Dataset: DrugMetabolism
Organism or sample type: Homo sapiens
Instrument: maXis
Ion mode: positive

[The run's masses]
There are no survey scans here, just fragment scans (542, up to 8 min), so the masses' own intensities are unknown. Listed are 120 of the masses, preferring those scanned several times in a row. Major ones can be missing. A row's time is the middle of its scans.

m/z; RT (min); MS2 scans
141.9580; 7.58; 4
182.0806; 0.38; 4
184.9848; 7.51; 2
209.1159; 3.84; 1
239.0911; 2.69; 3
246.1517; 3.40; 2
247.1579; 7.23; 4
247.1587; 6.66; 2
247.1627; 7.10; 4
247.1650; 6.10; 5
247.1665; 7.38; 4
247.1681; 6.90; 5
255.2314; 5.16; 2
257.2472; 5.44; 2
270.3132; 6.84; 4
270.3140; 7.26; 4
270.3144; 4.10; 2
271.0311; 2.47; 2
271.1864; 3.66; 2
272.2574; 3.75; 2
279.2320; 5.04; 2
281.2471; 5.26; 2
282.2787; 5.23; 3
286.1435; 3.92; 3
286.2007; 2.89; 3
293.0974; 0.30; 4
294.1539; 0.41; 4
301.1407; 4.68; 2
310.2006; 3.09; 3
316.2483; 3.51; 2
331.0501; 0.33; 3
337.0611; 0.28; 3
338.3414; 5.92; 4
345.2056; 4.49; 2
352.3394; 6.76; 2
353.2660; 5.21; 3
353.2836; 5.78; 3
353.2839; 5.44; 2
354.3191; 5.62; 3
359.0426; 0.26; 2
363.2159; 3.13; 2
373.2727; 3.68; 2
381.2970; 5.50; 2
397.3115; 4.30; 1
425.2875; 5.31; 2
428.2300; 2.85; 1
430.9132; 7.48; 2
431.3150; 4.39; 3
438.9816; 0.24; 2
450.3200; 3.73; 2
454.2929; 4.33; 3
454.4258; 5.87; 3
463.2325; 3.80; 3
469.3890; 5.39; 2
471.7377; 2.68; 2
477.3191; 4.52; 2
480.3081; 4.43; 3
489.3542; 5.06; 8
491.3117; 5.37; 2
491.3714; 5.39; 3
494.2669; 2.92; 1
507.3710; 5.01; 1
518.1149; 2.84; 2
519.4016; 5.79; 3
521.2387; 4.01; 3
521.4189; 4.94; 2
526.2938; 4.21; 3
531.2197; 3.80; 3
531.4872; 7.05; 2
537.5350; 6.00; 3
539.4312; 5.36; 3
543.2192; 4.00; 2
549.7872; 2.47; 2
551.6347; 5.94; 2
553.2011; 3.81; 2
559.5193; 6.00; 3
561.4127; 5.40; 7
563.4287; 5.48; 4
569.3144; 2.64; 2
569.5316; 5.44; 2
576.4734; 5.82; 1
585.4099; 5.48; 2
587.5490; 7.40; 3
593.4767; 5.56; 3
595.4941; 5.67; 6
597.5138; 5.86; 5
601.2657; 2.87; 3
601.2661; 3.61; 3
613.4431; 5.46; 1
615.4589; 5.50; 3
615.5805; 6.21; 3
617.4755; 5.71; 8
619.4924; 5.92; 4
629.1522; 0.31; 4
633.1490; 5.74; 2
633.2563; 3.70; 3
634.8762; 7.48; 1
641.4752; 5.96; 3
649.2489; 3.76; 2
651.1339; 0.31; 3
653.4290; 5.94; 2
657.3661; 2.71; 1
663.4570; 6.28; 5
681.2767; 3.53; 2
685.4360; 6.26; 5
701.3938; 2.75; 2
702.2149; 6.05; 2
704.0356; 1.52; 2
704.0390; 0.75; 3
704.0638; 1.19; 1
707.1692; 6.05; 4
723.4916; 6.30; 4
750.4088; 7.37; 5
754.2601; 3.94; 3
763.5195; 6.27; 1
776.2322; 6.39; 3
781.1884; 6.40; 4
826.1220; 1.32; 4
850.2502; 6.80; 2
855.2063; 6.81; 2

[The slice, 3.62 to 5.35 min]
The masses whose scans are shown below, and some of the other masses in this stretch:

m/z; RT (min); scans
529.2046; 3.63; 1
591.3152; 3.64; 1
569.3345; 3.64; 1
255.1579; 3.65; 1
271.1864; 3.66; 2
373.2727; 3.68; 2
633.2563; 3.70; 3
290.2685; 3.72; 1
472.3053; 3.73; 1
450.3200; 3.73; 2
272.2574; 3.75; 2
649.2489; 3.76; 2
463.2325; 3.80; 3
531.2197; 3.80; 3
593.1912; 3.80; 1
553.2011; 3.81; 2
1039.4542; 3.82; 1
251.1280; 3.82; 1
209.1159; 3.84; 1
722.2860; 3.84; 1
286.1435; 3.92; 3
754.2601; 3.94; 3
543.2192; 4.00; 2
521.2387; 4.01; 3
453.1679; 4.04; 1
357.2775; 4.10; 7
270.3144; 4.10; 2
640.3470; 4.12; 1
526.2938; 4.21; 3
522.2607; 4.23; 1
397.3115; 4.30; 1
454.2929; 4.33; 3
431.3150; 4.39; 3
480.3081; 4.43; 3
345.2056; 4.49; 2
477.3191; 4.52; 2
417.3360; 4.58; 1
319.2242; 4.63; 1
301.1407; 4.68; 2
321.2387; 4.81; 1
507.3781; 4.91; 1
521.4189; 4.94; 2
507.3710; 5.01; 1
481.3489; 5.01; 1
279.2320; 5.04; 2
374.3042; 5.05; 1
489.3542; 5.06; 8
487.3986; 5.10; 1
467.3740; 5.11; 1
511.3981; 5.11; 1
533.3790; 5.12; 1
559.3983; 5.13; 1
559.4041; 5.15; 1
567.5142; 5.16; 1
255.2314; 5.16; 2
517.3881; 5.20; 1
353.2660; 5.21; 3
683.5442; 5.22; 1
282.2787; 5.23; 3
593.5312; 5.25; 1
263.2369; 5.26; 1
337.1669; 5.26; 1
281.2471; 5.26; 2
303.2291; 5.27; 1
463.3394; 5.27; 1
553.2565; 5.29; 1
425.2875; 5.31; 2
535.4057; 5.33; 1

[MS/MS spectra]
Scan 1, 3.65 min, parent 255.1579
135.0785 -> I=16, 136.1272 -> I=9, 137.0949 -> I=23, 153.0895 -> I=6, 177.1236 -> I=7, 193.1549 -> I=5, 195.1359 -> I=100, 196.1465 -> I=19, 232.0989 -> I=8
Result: Ion C14H23O4+, likely [M+H]+ of C14H22O4; structure open. This scan alone may not settle the call. Confidence 0.84.
Peak formulas, by exact mass:
  m/z 135.0785 C9H11O+
  m/z 137.0949 C9H13O+
  m/z 153.0895 C9H13O2+
  m/z 195.1359 C12H19O2+ (C2H4O2 lost)

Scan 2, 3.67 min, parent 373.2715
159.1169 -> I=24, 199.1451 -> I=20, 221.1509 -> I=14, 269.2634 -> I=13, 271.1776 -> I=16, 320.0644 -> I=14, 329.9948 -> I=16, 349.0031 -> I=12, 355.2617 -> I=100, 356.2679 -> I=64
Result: Best ion formula, uncertain: C24H37O3+. Confidence 0.57.
Peak formulas, by exact mass:
  m/z 159.1169 C12H15+
  m/z 221.1509 C14H21O2+
  m/z 355.2617 C24H35O2+ (H2O lost)

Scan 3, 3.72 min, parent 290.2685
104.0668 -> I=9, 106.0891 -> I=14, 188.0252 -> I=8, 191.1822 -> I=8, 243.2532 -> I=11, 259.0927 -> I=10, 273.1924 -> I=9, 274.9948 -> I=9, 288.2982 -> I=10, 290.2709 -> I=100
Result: Best ion formula, uncertain: C16H36NO3+. This scan alone may not settle the call.

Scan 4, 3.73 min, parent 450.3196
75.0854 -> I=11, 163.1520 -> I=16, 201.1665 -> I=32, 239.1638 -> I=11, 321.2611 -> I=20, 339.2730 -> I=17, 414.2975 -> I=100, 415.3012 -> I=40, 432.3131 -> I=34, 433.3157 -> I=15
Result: Ion C26H44NO5+, likely [M+H]+ of C26H43NO5; structure open. Confidence 0.91. Likely class: Steroids and steroid derivatives.
Peak formulas, by exact mass:
  m/z 239.1638 C14H23O3+
  m/z 321.2611 C17H37O5+
  m/z 414.2975 C26H40NO3+ (2 H2O lost)
  m/z 432.3131 C26H42NO4+ (H2O lost)
Chance of each structure for C26H43NO5 [M+H]+:
  glycodeoxycholic acid, CC(CCC(=O)NCC(=O)O)C1CCC2C3CCC4CC(O)CCC4(C)C3CC(O)C12C 26%
  Glycohyodeoxycholic acid, CC(CCC(=O)NCC(=O)O)C1CCC2C3CC(O)C4CC(O)CCC4(C)C3CCC12C 5%
  something else 69%

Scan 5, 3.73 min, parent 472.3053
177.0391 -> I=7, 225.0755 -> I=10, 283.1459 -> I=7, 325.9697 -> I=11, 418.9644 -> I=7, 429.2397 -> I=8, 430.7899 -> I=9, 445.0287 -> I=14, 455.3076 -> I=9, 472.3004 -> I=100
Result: Elutes with scan 4, and the two masses fit one molecule, C26H43NO5, as [M+H]+ there and [M+Na]+ here. The ion is then C26H43NNaO5+.

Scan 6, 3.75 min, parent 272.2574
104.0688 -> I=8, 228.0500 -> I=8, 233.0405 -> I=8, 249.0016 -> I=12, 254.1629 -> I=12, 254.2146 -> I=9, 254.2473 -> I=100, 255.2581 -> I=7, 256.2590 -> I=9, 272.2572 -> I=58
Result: Ion formula C16H34NO2+; adduct and structure open. This scan alone may not settle the call. Confidence 0.97.
Peak formulas, by exact mass:
  m/z 104.0688 C4H10NO2+
  m/z 254.2473 C16H32NO+ (H2O lost)
  m/z 272.2572 precursor
Chance of each structure for C16H33NO2 [M+H]+:
  3-dehydrohexadecasphinganine, CCCCCCCCCCCCCC(=O)C(N)CO 10%
  something else 90%

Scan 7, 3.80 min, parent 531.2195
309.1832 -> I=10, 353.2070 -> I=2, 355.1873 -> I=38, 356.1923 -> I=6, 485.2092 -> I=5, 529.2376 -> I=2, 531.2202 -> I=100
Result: Ion C26H36NaO10+, likely [M+Na]+ of C26H36O10; structure open. Confidence 0.86.
Peak formulas, by exact mass:
  m/z 355.1873 C20H28NaO4+
  m/z 485.2092 C25H34NaO8+ (CH2O2 lost)
  m/z 531.2202 precursor

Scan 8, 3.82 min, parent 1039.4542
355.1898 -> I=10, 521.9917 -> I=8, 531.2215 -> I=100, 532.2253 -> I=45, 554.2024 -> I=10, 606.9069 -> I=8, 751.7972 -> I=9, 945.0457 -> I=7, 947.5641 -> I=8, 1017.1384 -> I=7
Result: Comes out with scan 7, and together they fit one molecule, C26H36O10, as [M+Na]+ there and [2M+Na]+ here. That would make the ion C52H72NaO20+.

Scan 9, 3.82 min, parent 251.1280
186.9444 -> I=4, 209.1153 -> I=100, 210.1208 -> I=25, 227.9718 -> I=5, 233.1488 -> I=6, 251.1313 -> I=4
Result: Best ion formula, uncertain: C14H19O4+. Confidence 0.72.
Peak formulas, by exact mass:
  m/z 209.1153 C12H17O3+ (C2H2O lost)
Chance of each structure for C14H20O5 [M+H-H2O]+:
  CCCCCc1oc(CCC(=O)O)c(C(=O)O)c1C 11%
  something else 89%

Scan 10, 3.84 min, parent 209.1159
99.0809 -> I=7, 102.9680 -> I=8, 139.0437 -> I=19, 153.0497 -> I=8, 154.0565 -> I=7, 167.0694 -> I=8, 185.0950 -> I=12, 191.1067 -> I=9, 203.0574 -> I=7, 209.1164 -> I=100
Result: Ion formula C12H17O3+; adduct and structure open. This scan alone may not settle the call.

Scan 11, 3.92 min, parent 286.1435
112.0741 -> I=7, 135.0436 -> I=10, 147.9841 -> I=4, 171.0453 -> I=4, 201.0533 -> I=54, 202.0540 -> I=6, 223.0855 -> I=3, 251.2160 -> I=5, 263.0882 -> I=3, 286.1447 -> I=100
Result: Tentatively Piperine, O=C(C=CC=Cc1ccc2c(c1)OCO2)N1CCCCC1 (C17H19NO3, [M+H]+). This scan alone may not settle the call. Confidence 0.54.
Peak formulas, by exact mass:
  m/z 112.0741 C6H10NO+
  m/z 135.0436 C8H7O2+
  m/z 201.0533 C12H9O3+ (C5H11N lost)
  m/z 286.1447 precursor
Chance of each structure for C17H19NO3 [M+H]+:
  Piperine, O=C(C=CC=Cc1ccc2c(c1)OCO2)N1CCCCC1 54%
  something else 46%

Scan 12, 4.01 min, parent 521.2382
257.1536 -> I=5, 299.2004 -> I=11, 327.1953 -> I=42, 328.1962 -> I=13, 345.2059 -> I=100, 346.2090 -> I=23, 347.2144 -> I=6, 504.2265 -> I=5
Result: Best ion formula, uncertain: C27H37O10+. This scan alone may not settle the call. Confidence 0.76.
Peak formulas, by exact mass:
  m/z 257.1536 C17H21O2+
  m/z 299.2004 C20H27O2+
  m/z 327.1953 C21H27O3+
  m/z 345.2059 C21H29O4+
Chance of each structure for C27H36O10 [M+H]+:
  CCCCCc1cc(O)c2c(c1)OC(C)(C)C1CCC(C(=O)OC3OC(C(=O)O)C(O)C(O)C3O)=CC21 14%
  something else 86%

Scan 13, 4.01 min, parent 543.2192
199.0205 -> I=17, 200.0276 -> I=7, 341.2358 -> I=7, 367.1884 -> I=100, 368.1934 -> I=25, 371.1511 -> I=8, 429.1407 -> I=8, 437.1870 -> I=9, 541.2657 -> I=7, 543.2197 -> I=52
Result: Best ion formula, uncertain: C27H36NaO10+. Confidence 0.57.
Peak formulas, by exact mass:
  m/z 199.0205 C6H8NaO6+
  m/z 371.1511 C21H23O6+
  m/z 437.1870 C24H30NaO6+
  m/z 543.2197 precursor
Chance of each structure for C27H36O10 [M+Na]+:
  CCCCCc1cc(O)c2c(c1)OC(C)(C)C1CCC(C(=O)OC3OC(C(=O)O)C(O)C(O)C3O)=CC21 10%
  CCCCCc1cc(OC2OC(C(=O)O)C(O)C(O)C2O)c2c(c1)OC(C)(C)C1CCC(C(=O)O)=CC21 4%
  something else 86%

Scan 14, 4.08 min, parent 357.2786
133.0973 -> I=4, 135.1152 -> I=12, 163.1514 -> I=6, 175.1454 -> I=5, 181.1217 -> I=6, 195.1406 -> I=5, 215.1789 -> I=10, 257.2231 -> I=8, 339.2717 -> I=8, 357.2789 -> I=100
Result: Ion formula C24H37O2+; adduct and structure open.

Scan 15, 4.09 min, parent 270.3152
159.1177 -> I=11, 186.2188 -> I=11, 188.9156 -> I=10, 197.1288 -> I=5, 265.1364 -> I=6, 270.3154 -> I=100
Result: Ion formula C18H40N+; adduct and structure open.

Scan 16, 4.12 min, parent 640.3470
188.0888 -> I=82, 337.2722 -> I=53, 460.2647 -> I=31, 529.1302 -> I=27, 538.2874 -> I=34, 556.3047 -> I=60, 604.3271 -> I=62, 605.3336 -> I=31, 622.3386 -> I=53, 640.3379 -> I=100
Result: Ion formula C29H55NO12P+; adduct and structure open. This scan alone may not settle the call.

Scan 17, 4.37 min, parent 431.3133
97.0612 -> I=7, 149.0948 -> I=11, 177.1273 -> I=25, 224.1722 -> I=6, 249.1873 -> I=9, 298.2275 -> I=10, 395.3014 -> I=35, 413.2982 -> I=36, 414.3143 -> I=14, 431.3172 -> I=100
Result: Ion formula C27H43O4+; adduct and structure open. This scan alone may not settle the call.

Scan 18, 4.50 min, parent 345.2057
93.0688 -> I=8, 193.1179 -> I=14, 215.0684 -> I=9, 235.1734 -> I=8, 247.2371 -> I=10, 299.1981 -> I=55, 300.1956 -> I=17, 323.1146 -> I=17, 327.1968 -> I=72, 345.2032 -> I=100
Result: Tentatively 11-Nor-9-carboxy-.DELTA.9-THC, CCCCCc1cc(O)c2c(c1)OC(C)(C)C1CCC(C(=O)O)=CC21 (C21H28O4, [M+H]+). Confidence 0.56.
Peak formulas, by exact mass:
  m/z 93.0688 C7H9+
  m/z 215.0684 C13H11O3+
  m/z 299.1981 C20H27O2+ (CH2O2 lost)
  m/z 327.1968 C21H27O3+ (H2O lost)
  m/z 345.2032 precursor
Chance of each structure for C21H28O4 [M+H]+:
  11-Nor-9-carboxy-.DELTA.9-THC, CCCCCc1cc(O)c2c(c1)OC(C)(C)C1CCC(C(=O)O)=CC21 56%
  something else 44%

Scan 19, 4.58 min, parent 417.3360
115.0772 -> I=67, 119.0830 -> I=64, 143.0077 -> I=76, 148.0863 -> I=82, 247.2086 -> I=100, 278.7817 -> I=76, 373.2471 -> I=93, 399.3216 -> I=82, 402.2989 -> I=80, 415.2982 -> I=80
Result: Best ion formula, uncertain: C27H45O3+. Some main peaks are unassigned, so the spectrum may be mixed.

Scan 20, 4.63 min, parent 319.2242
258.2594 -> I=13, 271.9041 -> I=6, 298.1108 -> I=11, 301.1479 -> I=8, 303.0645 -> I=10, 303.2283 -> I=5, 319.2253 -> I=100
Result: Best ion formula, uncertain: C20H31O3+. This scan alone may not settle the call.

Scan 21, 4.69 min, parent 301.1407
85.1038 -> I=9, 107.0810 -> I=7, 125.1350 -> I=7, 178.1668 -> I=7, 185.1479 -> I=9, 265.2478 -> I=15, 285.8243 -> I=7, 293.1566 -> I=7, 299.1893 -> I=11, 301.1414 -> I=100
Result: Best ion formula, uncertain: C16H22NaO4+. This scan alone may not settle the call.

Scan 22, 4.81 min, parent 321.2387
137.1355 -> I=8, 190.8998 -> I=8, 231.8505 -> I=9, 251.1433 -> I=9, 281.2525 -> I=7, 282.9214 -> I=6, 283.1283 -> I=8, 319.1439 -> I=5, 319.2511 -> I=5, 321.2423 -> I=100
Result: Best ion formula, uncertain: C20H33O3+. This scan alone may not settle the call.

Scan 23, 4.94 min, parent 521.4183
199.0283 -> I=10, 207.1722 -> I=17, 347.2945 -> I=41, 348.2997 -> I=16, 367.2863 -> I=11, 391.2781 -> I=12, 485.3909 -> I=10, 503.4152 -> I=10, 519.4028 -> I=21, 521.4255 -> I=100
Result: Formula: undetermined. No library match.

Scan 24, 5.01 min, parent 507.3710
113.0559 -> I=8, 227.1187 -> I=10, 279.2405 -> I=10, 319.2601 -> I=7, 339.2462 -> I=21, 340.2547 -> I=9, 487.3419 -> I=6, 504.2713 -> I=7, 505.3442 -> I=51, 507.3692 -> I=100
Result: Best ion formula, uncertain: C30H51O6+. This scan alone may not settle the call.

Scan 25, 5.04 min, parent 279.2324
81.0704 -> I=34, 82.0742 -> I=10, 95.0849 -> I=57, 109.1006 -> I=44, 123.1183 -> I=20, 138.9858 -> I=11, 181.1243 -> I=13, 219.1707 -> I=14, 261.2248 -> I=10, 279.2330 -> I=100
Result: Ion formula C18H31O2+; adduct and structure open.

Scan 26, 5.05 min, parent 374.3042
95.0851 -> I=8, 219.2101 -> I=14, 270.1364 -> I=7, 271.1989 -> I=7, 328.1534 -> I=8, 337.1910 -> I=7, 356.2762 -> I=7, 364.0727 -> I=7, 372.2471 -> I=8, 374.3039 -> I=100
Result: Best ion formula, uncertain: C22H41NNaO2+. This ion alone may not settle the call.

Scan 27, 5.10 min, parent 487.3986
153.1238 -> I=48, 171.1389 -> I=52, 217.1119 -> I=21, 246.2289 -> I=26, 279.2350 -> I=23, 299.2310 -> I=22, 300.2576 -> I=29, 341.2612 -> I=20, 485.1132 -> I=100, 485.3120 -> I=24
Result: Best ion formula, uncertain: C28H55O6+. This scan alone may not settle the call. Some main peaks are unassigned, so the spectrum may be mixed.

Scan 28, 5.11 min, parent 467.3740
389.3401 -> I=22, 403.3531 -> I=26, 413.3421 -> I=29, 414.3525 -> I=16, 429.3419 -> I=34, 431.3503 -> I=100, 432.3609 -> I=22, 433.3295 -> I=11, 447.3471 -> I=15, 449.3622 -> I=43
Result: Best ion formula, uncertain: C28H51O5+. Confidence 0.76.
Peak formulas, by exact mass:
  m/z 389.3401 C26H45O2+ (C2H6O3 lost)
  m/z 403.3531 C27H47O2+ (CH2O2 + H2O lost)
  m/z 413.3421 C28H45O2+ (3 H2O lost)
  m/z 431.3503 C28H47O3+ (2 H2O lost)
  m/z 433.3295 C27H45O4+
  m/z 449.3622 C28H49O4+ (H2O lost)

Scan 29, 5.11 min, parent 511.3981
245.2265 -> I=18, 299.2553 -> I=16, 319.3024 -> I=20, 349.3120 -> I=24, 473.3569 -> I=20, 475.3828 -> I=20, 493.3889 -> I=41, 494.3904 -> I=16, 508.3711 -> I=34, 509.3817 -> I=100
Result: Losses from the precursor: H2O to 493.3889. Formula: undetermined. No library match.

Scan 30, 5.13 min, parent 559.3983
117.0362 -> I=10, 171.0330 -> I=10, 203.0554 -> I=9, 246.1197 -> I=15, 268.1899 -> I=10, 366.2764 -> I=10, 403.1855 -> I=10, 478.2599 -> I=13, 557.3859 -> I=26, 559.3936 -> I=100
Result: Best ion formula, uncertain: C34H55O6+. This ion alone may not settle the call.

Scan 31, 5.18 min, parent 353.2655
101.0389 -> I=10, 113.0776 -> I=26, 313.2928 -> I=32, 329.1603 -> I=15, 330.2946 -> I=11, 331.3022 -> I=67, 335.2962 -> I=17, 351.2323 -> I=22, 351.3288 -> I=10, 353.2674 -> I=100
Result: Best ion formula, uncertain: C19H38NaO4+. This ion alone may not settle the call. Some main peaks are unassigned, so the spectrum may be mixed.

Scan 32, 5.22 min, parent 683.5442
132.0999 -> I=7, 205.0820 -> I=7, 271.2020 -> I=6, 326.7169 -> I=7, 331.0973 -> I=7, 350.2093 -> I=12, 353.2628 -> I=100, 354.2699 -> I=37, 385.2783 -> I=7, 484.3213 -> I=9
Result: Ion formula C38H76NaO8+; adduct and structure open. This scan alone may not settle the call. Confidence 0.90.
Peak formulas, by exact mass:
  m/z 353.2628 C19H38NaO4+

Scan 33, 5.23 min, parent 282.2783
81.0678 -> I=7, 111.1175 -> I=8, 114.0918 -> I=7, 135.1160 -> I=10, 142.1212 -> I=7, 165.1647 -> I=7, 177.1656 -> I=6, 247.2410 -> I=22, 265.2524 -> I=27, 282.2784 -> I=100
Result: A weak lead: FA 18:1 amide, C18H35NO, [M+H]+. Confidence 0.64.
Peak formulas, by exact mass:
  m/z 111.1175 C8H15+
  m/z 114.0918 C6H12NO+
  m/z 135.1160 C10H15+
  m/z 142.1212 C8H16NO+
  m/z 165.1647 C12H21+
  m/z 247.2410 C18H31+ (H2O + NH3 lost)
  m/z 265.2524 C18H33O+ (NH3 lost)
  m/z 282.2784 precursor

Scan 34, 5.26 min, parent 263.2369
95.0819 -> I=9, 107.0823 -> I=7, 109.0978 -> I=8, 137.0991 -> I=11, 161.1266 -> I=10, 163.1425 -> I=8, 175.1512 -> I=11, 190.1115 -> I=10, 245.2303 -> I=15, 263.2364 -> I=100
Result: Ion formula C18H31O+; adduct and structure open.

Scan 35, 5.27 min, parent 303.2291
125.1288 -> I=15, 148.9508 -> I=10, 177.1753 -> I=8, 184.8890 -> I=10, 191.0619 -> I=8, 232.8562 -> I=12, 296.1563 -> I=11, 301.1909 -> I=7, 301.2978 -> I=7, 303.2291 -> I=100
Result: Ion formula C18H32NaO2+; adduct and structure open. This ion alone may not settle the call.

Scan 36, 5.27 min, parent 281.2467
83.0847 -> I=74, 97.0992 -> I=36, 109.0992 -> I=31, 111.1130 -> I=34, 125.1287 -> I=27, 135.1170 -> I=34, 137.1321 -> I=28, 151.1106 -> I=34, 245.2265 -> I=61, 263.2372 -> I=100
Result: Ion C18H33O2+, likely [M+H]+ of C18H32O2; structure open. Confidence 0.79. Likely class: Fatty Acyls.
Peak formulas, by exact mass:
  m/z 83.0847 C6H11+
  m/z 97.0992 C7H13+
  m/z 109.0992 C8H13+
  m/z 135.1170 C10H15+
  m/z 137.1321 C10H17+
  m/z 151.1106 C10H15O+
  m/z 245.2265 C18H29+ (2 H2O lost)
  m/z 263.2372 C18H31O+ (H2O lost)

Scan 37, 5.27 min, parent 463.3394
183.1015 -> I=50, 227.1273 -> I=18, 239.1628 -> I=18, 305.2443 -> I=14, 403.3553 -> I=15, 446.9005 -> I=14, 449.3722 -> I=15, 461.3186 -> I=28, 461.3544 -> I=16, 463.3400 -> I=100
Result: Best ion formula, uncertain: C28H47O5+. This scan alone may not settle the call.

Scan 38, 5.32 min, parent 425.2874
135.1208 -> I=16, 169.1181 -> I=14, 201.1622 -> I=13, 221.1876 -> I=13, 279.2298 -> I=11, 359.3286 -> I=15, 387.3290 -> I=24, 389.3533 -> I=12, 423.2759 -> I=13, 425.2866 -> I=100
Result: Best ion formula, uncertain: C22H42NaO6+. This ion alone may not settle the call.

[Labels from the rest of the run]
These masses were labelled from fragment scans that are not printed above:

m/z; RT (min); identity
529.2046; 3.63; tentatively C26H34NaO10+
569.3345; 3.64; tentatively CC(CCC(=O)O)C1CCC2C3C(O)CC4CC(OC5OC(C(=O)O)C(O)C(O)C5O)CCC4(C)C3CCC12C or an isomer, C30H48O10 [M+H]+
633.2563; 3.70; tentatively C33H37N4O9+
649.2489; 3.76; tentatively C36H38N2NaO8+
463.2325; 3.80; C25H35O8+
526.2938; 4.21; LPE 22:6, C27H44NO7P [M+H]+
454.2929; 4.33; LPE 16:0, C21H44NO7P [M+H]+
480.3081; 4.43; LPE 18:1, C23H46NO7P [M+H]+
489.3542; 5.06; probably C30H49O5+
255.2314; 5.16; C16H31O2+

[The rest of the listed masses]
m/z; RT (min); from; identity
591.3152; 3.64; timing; probably [M+Na]+ of the molecule that gives 569.3345 (C30H48O10)
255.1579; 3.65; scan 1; probably C14H22O4 [M+H]+
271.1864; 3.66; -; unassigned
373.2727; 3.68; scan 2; tentatively C24H37O3+
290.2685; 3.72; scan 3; tentatively C16H36NO3+
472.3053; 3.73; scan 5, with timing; probably [M+Na]+ of the molecule that gives 450.3200 (C26H43NO5)
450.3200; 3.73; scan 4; probably C26H43NO5 [M+H]+
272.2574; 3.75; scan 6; probably C16H34NO2+
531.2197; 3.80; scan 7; probably C26H36O10 [M+Na]+
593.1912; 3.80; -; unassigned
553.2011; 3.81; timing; probably [M+2Na-H]+ of the molecule that gives 531.2197 (C26H36O10)
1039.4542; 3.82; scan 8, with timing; probably [2M+Na]+ of the molecule that gives 531.2197 (C26H36O10)
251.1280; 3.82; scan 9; tentatively C14H19O4+
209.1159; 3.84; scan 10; probably C12H17O3+
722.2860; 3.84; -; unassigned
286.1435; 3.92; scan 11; tentatively Piperine, C17H19NO3 [M+H]+
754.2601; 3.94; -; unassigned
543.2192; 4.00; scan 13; tentatively C27H36NaO10+
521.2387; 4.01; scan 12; tentatively C27H37O10+
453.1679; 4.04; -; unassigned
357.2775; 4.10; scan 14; probably C24H37O2+
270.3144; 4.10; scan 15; probably C18H40N+
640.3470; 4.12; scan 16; probably C29H55NO12P+
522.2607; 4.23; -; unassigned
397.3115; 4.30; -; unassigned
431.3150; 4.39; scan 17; probably C27H43O4+
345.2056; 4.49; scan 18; tentatively 11-Nor-9-carboxy-.DELTA.9-THC, C21H28O4 [M+H]+
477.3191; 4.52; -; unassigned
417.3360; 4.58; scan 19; tentatively C27H45O3+ (the spectrum may be mixed)
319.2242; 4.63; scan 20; tentatively C20H31O3+
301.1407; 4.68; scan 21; tentatively C16H22NaO4+
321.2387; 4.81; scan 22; tentatively C20H33O3+
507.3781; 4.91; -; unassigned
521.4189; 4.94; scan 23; unassigned
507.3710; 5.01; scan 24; tentatively C30H51O6+
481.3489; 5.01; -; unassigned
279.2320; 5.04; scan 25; probably C18H31O2+
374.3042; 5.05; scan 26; tentatively C22H41NNaO2+
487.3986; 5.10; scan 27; tentatively C28H55O6+ (the spectrum may be mixed)
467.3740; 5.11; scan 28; tentatively C28H51O5+
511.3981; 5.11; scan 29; unassigned
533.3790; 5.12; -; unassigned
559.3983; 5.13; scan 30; tentatively C34H55O6+
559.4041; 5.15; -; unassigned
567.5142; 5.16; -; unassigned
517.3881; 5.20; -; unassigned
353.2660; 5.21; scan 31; tentatively C19H38NaO4+ (the spectrum may be mixed)
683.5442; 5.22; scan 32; probably C38H76NaO8+
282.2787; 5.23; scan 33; tentatively FA 18:1 amide, C18H35NO [M+H]+, usually a lab contaminant
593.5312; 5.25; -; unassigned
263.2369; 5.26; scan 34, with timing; probably [M+H-H2O]+ of the molecule that gives 281.2471 (C18H32O2)
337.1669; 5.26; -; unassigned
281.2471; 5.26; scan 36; probably C18H32O2 [M+H]+
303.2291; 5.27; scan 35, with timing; probably [M+Na]+ of the molecule that gives 281.2471 (C18H32O2)
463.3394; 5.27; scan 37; tentatively C28H47O5+
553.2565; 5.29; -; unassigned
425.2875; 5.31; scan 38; tentatively C22H42NaO6+
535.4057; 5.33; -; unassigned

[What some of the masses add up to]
- At 3.64 min, 2 masses probably come from one molecule, tentatively CC(CCC(=O)O)C1CCC2C3C(O)CC4CC(OC5OC(C(=O)O)C(O)C(O)C5O)CCC4(C)C3CCC12C or an isomer (C30H48O10): 569.3345 [M+H]+ and 591.3152 [M+Na]+.
- At 3.73 min, 2 masses probably come from one molecule, C26H43NO5: 450.3200 [M+H]+ and 472.3053 [M+Na]+.
- At 3.80 min, 3 masses probably come from one molecule, C26H36O10: 531.2197 [M+Na]+, 553.2011 [M+2Na-H]+ and 1039.4542 [2M+Na]+.
- At 5.26 min, 3 masses probably come from one molecule, C18H32O2: 281.2471 [M+H]+, 303.2291 [M+Na]+ and 263.2369 [M+H-H2O]+.